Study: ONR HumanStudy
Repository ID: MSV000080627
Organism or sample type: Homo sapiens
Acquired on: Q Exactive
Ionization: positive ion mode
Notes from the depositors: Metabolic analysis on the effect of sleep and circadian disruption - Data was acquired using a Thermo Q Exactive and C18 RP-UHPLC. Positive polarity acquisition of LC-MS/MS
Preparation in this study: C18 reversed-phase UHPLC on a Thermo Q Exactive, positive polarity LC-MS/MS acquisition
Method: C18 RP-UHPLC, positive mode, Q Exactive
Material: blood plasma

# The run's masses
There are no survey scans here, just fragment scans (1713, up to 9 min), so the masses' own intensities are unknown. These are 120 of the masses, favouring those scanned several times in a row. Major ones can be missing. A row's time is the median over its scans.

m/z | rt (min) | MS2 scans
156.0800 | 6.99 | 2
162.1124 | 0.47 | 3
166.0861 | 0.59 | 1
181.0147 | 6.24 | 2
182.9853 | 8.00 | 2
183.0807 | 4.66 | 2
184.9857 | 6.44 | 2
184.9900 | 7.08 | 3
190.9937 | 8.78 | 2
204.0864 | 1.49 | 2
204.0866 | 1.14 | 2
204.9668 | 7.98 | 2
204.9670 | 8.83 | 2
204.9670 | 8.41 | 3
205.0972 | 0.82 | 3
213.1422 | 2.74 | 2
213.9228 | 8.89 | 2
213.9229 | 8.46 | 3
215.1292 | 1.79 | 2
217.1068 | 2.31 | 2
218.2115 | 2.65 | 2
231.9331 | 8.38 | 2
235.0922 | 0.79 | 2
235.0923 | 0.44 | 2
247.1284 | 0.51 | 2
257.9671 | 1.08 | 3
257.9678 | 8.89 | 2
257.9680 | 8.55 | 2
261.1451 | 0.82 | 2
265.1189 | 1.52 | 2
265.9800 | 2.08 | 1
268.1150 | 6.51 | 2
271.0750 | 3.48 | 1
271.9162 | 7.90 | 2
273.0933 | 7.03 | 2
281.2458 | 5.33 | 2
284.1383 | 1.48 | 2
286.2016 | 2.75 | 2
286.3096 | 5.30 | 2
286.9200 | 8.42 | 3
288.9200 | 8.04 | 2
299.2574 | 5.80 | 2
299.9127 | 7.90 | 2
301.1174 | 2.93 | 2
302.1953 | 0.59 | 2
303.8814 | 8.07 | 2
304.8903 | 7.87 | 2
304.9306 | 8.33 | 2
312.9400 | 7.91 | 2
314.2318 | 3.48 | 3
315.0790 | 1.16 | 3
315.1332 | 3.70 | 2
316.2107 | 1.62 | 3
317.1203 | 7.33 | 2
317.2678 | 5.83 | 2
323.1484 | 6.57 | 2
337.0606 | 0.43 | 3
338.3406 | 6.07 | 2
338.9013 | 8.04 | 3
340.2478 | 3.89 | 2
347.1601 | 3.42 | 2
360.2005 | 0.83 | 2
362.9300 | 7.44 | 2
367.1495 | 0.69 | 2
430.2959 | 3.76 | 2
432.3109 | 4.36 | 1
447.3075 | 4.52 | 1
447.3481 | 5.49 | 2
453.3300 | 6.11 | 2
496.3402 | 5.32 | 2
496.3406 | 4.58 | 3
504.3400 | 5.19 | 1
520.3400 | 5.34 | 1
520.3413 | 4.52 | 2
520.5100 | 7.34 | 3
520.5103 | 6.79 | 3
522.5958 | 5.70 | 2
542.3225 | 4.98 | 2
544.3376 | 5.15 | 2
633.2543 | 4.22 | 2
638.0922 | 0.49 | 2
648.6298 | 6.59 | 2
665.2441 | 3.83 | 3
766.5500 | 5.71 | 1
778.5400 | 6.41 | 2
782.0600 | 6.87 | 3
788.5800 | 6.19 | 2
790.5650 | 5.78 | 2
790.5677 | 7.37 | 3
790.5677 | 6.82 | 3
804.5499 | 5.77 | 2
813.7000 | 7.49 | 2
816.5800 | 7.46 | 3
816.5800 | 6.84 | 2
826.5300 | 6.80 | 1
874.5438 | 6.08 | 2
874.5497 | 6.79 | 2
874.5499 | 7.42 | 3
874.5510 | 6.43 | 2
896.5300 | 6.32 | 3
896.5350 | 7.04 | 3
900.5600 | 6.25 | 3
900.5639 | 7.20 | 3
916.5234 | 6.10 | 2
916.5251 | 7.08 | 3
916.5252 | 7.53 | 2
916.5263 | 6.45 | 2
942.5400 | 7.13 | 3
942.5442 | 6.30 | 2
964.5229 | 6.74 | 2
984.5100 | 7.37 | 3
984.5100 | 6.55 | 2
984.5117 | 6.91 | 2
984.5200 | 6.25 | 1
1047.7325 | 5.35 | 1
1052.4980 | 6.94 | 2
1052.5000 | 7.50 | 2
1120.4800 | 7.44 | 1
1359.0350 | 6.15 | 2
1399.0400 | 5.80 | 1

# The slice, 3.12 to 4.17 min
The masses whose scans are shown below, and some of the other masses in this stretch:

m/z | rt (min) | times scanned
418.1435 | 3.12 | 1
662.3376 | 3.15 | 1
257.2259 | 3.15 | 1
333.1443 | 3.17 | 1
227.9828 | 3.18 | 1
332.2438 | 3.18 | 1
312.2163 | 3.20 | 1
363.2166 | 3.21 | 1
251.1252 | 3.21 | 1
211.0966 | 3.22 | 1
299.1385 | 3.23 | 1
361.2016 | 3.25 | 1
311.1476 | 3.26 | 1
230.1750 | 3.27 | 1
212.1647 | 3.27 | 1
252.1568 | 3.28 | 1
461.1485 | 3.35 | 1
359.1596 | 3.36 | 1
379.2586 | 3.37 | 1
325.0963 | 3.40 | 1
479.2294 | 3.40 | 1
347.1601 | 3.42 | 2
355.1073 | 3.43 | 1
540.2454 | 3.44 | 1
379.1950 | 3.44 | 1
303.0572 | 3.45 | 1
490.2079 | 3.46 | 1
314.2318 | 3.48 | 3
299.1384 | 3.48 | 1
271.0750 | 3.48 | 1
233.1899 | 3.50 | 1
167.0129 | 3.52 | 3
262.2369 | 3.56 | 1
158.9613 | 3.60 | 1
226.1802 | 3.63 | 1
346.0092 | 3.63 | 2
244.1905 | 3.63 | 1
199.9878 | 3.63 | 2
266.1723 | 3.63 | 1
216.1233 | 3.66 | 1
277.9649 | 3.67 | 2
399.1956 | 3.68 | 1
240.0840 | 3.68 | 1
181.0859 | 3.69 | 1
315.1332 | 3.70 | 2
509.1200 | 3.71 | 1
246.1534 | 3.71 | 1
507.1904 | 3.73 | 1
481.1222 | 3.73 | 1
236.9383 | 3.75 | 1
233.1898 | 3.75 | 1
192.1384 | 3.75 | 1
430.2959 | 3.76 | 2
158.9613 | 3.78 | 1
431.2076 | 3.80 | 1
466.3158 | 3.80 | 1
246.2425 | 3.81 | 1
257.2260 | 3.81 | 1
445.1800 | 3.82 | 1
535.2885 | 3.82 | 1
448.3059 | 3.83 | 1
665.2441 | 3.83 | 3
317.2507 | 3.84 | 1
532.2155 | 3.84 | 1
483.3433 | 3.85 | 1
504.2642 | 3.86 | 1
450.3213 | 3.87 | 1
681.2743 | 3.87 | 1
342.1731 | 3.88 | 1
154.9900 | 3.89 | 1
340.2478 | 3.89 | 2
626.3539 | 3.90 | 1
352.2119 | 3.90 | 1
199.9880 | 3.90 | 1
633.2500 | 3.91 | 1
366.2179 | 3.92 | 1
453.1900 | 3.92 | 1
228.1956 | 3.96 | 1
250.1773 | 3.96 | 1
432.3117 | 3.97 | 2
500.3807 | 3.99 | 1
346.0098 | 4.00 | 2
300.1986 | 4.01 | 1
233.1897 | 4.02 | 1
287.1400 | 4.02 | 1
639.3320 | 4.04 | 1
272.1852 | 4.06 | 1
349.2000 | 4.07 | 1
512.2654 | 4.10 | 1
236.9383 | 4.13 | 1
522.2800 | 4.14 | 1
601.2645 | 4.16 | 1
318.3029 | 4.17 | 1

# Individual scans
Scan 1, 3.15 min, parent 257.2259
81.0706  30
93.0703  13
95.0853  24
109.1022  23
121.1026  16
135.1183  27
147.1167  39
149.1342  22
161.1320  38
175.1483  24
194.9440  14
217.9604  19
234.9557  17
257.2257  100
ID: The ion is C19H29+. This scan alone may not settle the call.

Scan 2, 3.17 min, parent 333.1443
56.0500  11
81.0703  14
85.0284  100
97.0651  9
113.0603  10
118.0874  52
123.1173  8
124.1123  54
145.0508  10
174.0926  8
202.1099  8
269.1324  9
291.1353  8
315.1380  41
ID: Ion formula probably C17H21N2O5+. Another ion of the same compound would help confirm this.
Assigned peaks:
- 56.0500 C3H6N+
- 81.0703 C6H9+
- 85.0284 C4H5O2+
- 97.0651 C6H9O+
- 113.0603 C6H9O2+
- 123.1173 C9H15+
- 124.1123 C8H14N+
- 291.1353 C15H19N2O4+

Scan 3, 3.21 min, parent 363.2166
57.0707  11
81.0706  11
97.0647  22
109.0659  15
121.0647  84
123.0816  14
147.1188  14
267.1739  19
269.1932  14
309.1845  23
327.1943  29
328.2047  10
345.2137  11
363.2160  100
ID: [M+H]+ of C21H30O5, probably Hydrocortisone, CC12CCC(=O)C=C1CCC1C2C(O)CC2(C)C1CCC2(O)C(=O)CO. Class: Steroids and steroid derivatives.
Assigned peaks:
- 57.0707 C4H9+
- 81.0706 C6H9+
- 97.0647 C6H9O+
- 121.0647 C8H9O+
- 267.1739 C19H23O+
- 309.1845 C21H25O2+
- 327.1943 C21H27O3+
- 328.2047 C21H28O3+•
- 363.2160 C21H31O5+ precursor
Ranked candidates for C21H30O5 [M+H]+:
- Hydrocortisone, CC12CCC(=O)C=C1CCC1C2C(O)CC2(C)C1CCC2(O)C(=O)CO (0.73)
- CC12CCC(=O)C=C1CCC1(O)C2CCC2(C)C1CCC2(O)C(=O)CO (0.04)
- other (0.23)

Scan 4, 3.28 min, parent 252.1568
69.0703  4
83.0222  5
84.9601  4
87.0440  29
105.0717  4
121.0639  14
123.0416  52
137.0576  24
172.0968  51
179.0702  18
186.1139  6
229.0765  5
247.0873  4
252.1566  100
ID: Ion formula probably C12H23NNaO3+.
Assigned peaks:
- 69.0703 C5H9+
- 87.0440 C4H7O2+
- 121.0639 C8H9O+
- 123.0416 C5H8NaO2+
- 137.0576 C6H10NaO2+
- 172.0968 C8H14NO3+
- 252.1566 C12H23NNaO3+ precursor
Ranked candidates for C12H23NO3 [M+Na]+:
- GABA-C8:0, CCCCCCCC(=O)NCCCC(=O)O (0.11)
- 6-(hexylamino)-6-oxohexanoic acid, CCCCCCNC(=O)CCCCC(=O)O (0.08)
- Val-C7:0, CCCCCCC(=O)NC(C(=O)O)C(C)C (in silico) (0.07)
- 3-methyl-2-(5-methylhexanoylamino)butanoic acid, CC(C)CCCC(=O)NC(C(=O)O)C(C)C (0.05)
- other (0.69)

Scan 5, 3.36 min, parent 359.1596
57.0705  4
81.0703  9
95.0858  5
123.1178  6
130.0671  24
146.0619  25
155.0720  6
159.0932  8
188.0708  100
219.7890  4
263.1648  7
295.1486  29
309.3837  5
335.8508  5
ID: C19H23N2O5+; most likely C19H22N2O5 as [M+H]+. No structure assigned. Class: Carboxylic acids and derivatives.
Assigned peaks:
- 57.0705 C4H9+
- 81.0703 C6H9+
- 95.0858 C7H11+
- 188.0708 C11H10NO2+
- 263.1648 C16H23O3+
Ranked candidates for C19H22N2O5 [M+H]+:
- O=C(O)C(Cc1c[nH]c2ccccc12)NC(=O)C1CCCCC1C(=O)O (in silico) (0.09)
- other (0.91)

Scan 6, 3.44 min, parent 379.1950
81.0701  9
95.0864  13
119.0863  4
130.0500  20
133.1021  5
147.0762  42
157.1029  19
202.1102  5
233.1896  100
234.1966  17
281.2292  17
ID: Small ions: 147.0762 C5H11N2O3+, 133.1021 C10H13+, 130.0500 C5H8NO3+, 95.0864 C7H11+, 81.0701 C6H9+.

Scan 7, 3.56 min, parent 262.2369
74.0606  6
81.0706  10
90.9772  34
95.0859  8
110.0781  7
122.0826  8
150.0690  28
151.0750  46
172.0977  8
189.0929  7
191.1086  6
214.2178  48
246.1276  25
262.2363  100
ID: Ion formula probably C14H32NO3+. This scan alone may not settle the call.

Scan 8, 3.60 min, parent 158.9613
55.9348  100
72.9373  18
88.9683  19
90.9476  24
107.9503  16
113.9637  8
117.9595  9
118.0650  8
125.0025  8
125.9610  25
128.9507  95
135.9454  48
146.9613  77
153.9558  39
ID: Reads as salt cluster ion.

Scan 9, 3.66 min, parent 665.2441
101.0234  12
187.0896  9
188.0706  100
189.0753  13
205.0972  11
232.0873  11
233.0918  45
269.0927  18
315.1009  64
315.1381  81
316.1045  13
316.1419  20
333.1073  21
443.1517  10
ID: Ion formula probably C30H42NaO15+. Another ion of the same compound would help confirm this.

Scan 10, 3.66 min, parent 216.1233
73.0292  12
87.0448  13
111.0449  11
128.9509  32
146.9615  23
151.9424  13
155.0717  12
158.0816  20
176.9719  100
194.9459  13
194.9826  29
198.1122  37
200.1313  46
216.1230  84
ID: Ion formula probably C10H18NO4+. This scan alone may not settle the call. Much of the strong signal is not assigned to this ion.

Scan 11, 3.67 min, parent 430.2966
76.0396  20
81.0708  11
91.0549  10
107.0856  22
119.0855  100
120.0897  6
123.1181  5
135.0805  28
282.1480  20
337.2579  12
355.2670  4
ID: [M+H-2H2O]+ of C26H43NO6, probably glycohyocholic acid, CC(CCC(=O)NCC(=O)O)C1CCC2C3C(O)C(O)C4CC(O)CCC4(C)C3CCC12C. Class: Steroids and steroid derivatives. This scan alone may not settle the call.
Assigned peaks:
- 76.0396 C2H6NO2+
- 81.0708 C6H9+
- 91.0549 C7H7+
- 107.0856 C8H11+
- 119.0855 C9H11+
- 135.0805 C9H11O+
Ranked candidates for C26H43NO6 [M+H-2H2O]+:
- glycohyocholic acid, CC(CCC(=O)NCC(=O)O)C1CCC2C3C(O)C(O)C4CC(O)CCC4(C)C3CCC12C (0.80)
- other (0.20)

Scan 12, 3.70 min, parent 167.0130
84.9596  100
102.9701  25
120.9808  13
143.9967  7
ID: Reads as inorganic or metal-containing ion.

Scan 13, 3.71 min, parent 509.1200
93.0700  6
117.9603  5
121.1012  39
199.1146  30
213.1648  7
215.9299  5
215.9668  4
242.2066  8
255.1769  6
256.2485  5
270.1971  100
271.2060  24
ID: Small ions: 121.1012 C9H13+, 93.0700 C7H9+.

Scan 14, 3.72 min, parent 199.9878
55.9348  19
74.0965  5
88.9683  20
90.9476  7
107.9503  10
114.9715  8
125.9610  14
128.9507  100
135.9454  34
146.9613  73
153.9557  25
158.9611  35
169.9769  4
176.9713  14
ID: Reads as inorganic or metal-containing ion.

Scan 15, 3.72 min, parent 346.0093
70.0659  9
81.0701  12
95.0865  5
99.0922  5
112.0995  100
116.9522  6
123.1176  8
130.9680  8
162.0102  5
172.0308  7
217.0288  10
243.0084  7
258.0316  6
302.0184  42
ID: Precursor loses CO2 to 302.0184. Small ions: 123.1176 C9H15+, 99.0922 C5H11N2+, 81.0701 C6H9+, 70.0659 C4H8N+.

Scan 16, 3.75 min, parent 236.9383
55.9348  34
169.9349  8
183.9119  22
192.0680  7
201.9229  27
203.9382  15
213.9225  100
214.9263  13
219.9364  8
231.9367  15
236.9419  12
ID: Reads as inorganic or metal-containing ion.

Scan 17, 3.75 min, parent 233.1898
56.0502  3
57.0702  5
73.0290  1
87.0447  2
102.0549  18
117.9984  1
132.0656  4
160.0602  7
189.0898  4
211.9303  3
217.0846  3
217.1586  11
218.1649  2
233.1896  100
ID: Ion formula probably C16H25O+. This spectrum alone may not be enough to confirm it.

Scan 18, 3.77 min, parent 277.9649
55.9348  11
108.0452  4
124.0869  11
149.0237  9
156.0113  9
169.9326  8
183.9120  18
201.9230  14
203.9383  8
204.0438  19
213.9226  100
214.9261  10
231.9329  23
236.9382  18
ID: Reads as inorganic or metal-containing ion.

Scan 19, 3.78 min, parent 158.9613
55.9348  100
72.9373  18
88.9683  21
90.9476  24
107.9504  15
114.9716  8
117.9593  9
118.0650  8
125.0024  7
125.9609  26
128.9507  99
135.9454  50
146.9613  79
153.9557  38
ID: Reads as salt cluster ion.

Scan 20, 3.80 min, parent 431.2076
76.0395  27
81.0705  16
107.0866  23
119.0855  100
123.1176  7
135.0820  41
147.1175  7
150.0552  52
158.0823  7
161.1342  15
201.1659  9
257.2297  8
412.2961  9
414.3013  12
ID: The ion is C24H31O7+. This scan alone may not settle the call. Much of the strong signal is not assigned to this ion.

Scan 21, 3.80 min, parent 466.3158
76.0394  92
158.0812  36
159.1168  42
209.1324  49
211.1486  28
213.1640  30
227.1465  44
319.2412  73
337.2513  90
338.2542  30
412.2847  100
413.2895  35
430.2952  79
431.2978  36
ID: Comes out with scan 11, and together they fit one molecule, C26H43NO6, as [M+H-2H2O]+ there and [M+H]+ here. [M+H]+ of C26H43NO6; best candidate, uncertain: glycohyocholic acid, CC(CCC(=O)NCC(=O)O)C1CCC2C3C(O)C(O)C4CC(O)CCC4(C)C3CCC12C. Class: Steroids and steroid derivatives.
Assigned peaks:
- 76.0394 C2H6NO2+
- 158.0812 C7H12NO3+
- 159.1168 C12H15+
- 209.1324 C16H17+
- 211.1486 C16H19+
- 213.1640 C16H21+
- 319.2412 C24H31+
- 337.2513 C24H33O+
- 412.2847 C26H38NO3+
- 430.2952 C26H40NO4+
Ranked candidates for C26H43NO6 [M+H]+:
- glycohyocholic acid, CC(CCC(=O)NCC(=O)O)C1CCC2C3C(O)C(O)C4CC(O)CCC4(C)C3CCC12C (0.66)
- other (0.34)

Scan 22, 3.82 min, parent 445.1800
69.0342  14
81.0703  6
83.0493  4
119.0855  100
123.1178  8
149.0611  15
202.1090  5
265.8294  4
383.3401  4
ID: Candidate ion formulas, none certain: C25H31Cl2N2O+, score 0.22. Small ions: 119.0855 C9H11+, 81.0703 C6H9+, 69.0342 C4H5O+.

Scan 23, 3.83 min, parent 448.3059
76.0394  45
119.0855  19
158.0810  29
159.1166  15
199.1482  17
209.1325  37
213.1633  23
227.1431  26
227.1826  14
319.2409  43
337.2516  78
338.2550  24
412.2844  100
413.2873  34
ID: Appears at about the same time as scan 11, and together they fit one molecule, C26H43NO6, as [M+H-2H2O]+ there and [M+H-H2O]+ here. Without that clue: [M+H-H2O]+, C26H43NO6, C12(C)C(O)CC3C(C(O)CC4CC(O)CCC43C)C1CCC2C(C)CCC(=O)NCC(=O)O, glycocholic acid [level 2]. (Lipids and lipid-like molecules / Steroids and steroid derivatives).
Assigned peaks:
- 76.0394 C2H6NO2+
- 119.0855 C9H11+
- 158.0810 C7H12NO3+
- 159.1166 C12H15+
- 199.1482 C15H19+
- 209.1325 C16H17+
- 213.1633 C16H21+
- 227.1431 C16H19O+
- 319.2409 C24H31+
- 337.2516 C24H33O+
- 412.2844 C26H38NO3+

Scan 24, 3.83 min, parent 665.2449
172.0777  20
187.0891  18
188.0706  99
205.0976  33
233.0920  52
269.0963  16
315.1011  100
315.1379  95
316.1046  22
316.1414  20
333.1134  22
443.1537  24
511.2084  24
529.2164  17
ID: No annotation.

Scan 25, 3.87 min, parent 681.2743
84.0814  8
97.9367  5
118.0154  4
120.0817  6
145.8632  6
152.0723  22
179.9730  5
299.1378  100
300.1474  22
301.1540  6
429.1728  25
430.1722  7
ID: Small ions: 120.0817 C8H10N+, 84.0814 C5H10N+.

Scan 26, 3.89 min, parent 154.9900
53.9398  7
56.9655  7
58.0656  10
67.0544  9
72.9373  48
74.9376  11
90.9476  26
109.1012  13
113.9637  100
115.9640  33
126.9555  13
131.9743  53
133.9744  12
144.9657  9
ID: Reads as inorganic or metal-containing ion.

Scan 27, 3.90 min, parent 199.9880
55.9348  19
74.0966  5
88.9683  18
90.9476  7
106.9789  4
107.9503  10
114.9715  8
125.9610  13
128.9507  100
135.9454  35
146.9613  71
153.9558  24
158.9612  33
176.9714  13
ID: Reads as inorganic or metal-containing ion.

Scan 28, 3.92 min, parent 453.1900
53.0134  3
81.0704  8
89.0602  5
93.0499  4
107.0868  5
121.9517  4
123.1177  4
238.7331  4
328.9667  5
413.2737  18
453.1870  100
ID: Small ions: 123.1177 C9H15+, 89.0602 C4H9O2+, 81.0704 C6H9+, 53.0134 C2HN2+. Commonly read as 89.0602 (polyethylene glycol unit), though other structures fit.

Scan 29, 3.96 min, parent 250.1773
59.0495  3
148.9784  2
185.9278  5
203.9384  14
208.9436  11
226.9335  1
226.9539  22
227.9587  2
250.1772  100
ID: The ion is C13H25NNaO2+. Another ion of the same compound would help confirm this.

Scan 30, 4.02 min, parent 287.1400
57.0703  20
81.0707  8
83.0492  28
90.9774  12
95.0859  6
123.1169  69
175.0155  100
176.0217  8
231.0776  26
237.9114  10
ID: C14H24O4P+; most likely C14H23O4P as [M+H]+. No structure assigned.
Assigned peaks:
- 57.0703 C4H9+
- 81.0707 C6H9+
- 83.0492 C5H7O+
- 95.0859 C7H11+
- 123.1169 C9H15+
- 175.0155 C6H8O4P+
- 231.0776 C10H16O4P+
Ranked candidates for C14H23O4P [M+H]+:
- (3,5-ditert-butylphenyl) dihydrogen phosphate, CC(C)(C)c1cc(OP(=O)(O)O)cc(C(C)(C)C)c1 (0.06)
- (2,4-ditert-butylphenyl) dihydrogen phosphate, CC(C)(C)c1ccc(OP(=O)(O)O)c(C(C)(C)C)c1 (0.05)
- dibutyl phenyl phosphate, CCCCOP(=O)(OCCCC)Oc1ccccc1 (0.04)
- other (0.85)

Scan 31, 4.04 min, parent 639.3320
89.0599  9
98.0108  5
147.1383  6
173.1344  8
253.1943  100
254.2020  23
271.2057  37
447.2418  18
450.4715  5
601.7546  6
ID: Small ions: 147.1383 C8H19O2+, 89.0599 C4H9O2+.

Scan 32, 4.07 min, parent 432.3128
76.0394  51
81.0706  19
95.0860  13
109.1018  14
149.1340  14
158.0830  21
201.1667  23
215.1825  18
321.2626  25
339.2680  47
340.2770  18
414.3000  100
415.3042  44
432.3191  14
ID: [M+H-H2O]+ of C26H43NO5; probably Glycoursodeoxycholic acid, CC(CCC(=O)NCC(=O)O)C1CCC2C3C(O)CC4CC(O)CCC4(C)C3CCC12C or a near isomer. Class: Steroids and steroid derivatives.
Assigned peaks:
- 76.0394 C2H6NO2+
- 81.0706 C6H9+
- 95.0860 C7H11+
- 109.1018 C8H13+
- 339.2680 C24H35O+
- 340.2770 C24H36O+•
- 414.3000 C26H40NO3+
Ranked candidates:
- Glycoursodeoxycholic acid, CC(CCC(=O)NCC(=O)O)C1CCC2C3C(O)CC4CC(O)CCC4(C)C3CCC12C as [M+H-H2O]+ (0.35)
- CC(CCC(=O)NCC(=O)O)C1CCC2C3CC=C4CC(O)CCC4(C)C3CCC12C as [M+H]+ (0.09)
- glycodeoxycholic acid, CC(CCC(=O)NCC(=O)O)C1CCC2C3CCC4CC(O)CCC4(C)C3CC(O)C12C as [M+H-H2O]+ (0.08)
- Glycohyodeoxycholic acid, CC(CCC(=O)NCC(=O)O)C1CCC2C3CC(O)C4CC(O)CCC4(C)C3CCC12C as [M+H-H2O]+ (0.05)
- other (0.43)

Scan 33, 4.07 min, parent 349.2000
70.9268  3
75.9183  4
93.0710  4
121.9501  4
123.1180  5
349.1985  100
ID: Ion formula probably C20H29O5+. This scan alone may not settle the call.

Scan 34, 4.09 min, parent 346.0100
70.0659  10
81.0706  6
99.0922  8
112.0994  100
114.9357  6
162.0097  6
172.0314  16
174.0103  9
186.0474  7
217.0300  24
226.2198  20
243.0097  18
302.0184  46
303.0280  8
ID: Small ions: 99.0922 C5H11N2+, 81.0706 C6H9+, 70.0659 C4H8N+.

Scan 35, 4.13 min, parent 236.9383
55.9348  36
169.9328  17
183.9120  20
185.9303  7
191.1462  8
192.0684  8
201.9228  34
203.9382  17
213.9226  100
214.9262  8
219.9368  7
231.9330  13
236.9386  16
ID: Reads as inorganic or metal-containing ion.

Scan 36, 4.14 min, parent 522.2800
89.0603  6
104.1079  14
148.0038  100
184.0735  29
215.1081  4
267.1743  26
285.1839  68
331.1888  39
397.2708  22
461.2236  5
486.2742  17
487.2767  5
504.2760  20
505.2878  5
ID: Small ions: 104.1079 C5H14NO+, 89.0603 C4H9O2+.

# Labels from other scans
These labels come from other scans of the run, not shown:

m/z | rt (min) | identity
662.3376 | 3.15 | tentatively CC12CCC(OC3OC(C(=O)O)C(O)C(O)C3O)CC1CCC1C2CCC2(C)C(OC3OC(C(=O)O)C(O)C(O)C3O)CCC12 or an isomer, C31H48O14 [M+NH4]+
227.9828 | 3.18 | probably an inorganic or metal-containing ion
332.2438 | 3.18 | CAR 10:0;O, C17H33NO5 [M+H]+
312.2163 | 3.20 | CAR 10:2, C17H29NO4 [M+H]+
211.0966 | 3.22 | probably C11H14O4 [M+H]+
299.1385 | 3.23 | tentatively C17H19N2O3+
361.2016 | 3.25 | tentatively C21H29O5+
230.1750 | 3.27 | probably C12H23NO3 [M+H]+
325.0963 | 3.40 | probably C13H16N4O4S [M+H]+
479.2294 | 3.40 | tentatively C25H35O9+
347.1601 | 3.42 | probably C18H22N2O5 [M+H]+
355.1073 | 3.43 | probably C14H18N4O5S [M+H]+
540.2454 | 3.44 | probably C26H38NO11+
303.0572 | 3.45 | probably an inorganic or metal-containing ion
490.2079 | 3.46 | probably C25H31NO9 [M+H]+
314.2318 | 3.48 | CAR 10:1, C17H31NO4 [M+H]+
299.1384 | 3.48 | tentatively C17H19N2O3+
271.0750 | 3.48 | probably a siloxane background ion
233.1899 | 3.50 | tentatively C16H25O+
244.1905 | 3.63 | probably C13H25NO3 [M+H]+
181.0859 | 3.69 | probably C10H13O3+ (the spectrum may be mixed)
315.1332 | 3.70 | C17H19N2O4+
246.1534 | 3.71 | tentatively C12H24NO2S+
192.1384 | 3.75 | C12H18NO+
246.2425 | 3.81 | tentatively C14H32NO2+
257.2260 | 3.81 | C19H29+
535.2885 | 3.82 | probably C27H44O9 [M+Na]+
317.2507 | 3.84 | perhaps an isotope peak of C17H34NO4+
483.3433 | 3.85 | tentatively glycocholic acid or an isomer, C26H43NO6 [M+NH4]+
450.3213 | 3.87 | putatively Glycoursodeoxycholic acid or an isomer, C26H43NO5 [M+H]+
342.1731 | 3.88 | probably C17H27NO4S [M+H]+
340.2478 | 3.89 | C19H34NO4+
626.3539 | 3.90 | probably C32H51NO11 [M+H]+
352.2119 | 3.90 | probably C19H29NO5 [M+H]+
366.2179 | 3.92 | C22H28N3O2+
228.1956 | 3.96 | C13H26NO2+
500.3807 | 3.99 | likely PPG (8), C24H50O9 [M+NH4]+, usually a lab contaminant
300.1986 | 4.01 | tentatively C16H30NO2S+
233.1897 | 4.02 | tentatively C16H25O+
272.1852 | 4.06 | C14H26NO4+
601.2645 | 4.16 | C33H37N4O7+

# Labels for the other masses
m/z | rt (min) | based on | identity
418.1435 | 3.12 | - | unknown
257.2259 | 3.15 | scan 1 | probably C19H29+
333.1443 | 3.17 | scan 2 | tentatively C17H21N2O5+
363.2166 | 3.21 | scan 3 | likely Hydrocortisone, C21H30O5 [M+H]+
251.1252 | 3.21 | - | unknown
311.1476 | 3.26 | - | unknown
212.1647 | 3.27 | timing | probably [M+H-H2O]+ of the molecule that gives 230.1750 (C12H23NO3)
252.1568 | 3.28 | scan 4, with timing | probably [M+Na]+ of the molecule that gives 230.1750 (C12H23NO3)
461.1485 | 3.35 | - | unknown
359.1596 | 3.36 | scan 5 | probably C19H22N2O5 [M+H]+
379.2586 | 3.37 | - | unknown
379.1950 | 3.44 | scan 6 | unknown
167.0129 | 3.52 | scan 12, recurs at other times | probably an inorganic or metal-containing ion (perhaps background, or a peak's tail)
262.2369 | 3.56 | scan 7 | tentatively C14H32NO3+
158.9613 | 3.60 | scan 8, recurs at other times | probably a salt cluster ion (perhaps background, or a peak's tail)
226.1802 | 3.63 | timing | probably [M+H-H2O]+ of the molecule that gives 244.1905 (C13H25NO3)
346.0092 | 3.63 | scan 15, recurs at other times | unknown (perhaps background, or a peak's tail)
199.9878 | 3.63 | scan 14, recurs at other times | probably an inorganic or metal-containing ion (perhaps background, or a peak's tail)
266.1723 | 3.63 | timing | probably [M+Na]+ of the molecule that gives 244.1905 (C13H25NO3)
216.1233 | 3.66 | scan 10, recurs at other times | tentatively C10H18NO4+ (the spectrum may be mixed) (perhaps background, or a peak's tail)
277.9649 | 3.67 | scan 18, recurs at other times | probably an inorganic or metal-containing ion (perhaps background, or a peak's tail)
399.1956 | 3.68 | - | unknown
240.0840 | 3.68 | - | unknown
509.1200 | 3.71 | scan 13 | unknown
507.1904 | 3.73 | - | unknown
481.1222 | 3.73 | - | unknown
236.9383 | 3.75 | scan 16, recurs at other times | probably an inorganic or metal-containing ion (perhaps background, or a peak's tail)
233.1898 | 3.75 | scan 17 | tentatively C16H25O+
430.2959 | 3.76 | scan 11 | likely glycohyocholic acid, C26H43NO6 [M+H-2H2O]+
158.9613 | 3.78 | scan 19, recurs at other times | probably a salt cluster ion (perhaps background, or a peak's tail)
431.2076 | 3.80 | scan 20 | probably C24H31O7+ (the spectrum may be mixed)
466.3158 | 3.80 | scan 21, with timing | probably [M+H]+ of the molecule that gives 430.2959 (likely glycohyocholic acid)
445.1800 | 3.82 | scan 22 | unknown
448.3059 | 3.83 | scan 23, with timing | putatively glycocholic acid, C26H43NO6 [M+H-H2O]+, though it may just be [M+H-H2O]+ of the molecule that gives 430.2959 (likely glycohyocholic acid)
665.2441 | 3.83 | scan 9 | tentatively C30H42NaO15+
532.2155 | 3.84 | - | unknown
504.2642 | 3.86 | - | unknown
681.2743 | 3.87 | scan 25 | unknown
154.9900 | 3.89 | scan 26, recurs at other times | probably an inorganic or metal-containing ion (perhaps background, or a peak's tail)
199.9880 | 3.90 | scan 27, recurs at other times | probably an inorganic or metal-containing ion (perhaps background, or a peak's tail)
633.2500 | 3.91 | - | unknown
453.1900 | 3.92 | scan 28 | unknown
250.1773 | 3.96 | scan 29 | probably C13H25NNaO2+
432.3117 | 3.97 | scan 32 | likely Glycoursodeoxycholic acid or an isomer, C26H43NO5 [M+H-H2O]+
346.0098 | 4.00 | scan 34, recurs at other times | unknown (perhaps background, or a peak's tail)
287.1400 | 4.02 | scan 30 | probably C14H23O4P [M+H]+
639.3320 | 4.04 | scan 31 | unknown
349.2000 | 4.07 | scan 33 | tentatively C20H29O5+
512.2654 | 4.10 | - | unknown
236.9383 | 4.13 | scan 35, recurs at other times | probably an inorganic or metal-containing ion (perhaps background, or a peak's tail)
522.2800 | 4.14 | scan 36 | unknown
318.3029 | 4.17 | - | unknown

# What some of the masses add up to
- At 3.27 min, 3 masses probably come from one molecule, C12H23NO3: 230.1750 [M+H]+, 252.1568 [M+Na]+ and 212.1647 [M+H-H2O]+.
- At 3.63 min, 3 masses probably come from one molecule, C13H25NO3: 244.1905 [M+H]+, 266.1723 [M+Na]+ and 226.1802 [M+H-H2O]+.
- At 3.76 min, 2 masses probably come from one molecule, likely glycohyocholic acid (C26H43NO6): 430.2959 [M+H-2H2O]+ and 466.3158 [M+H]+.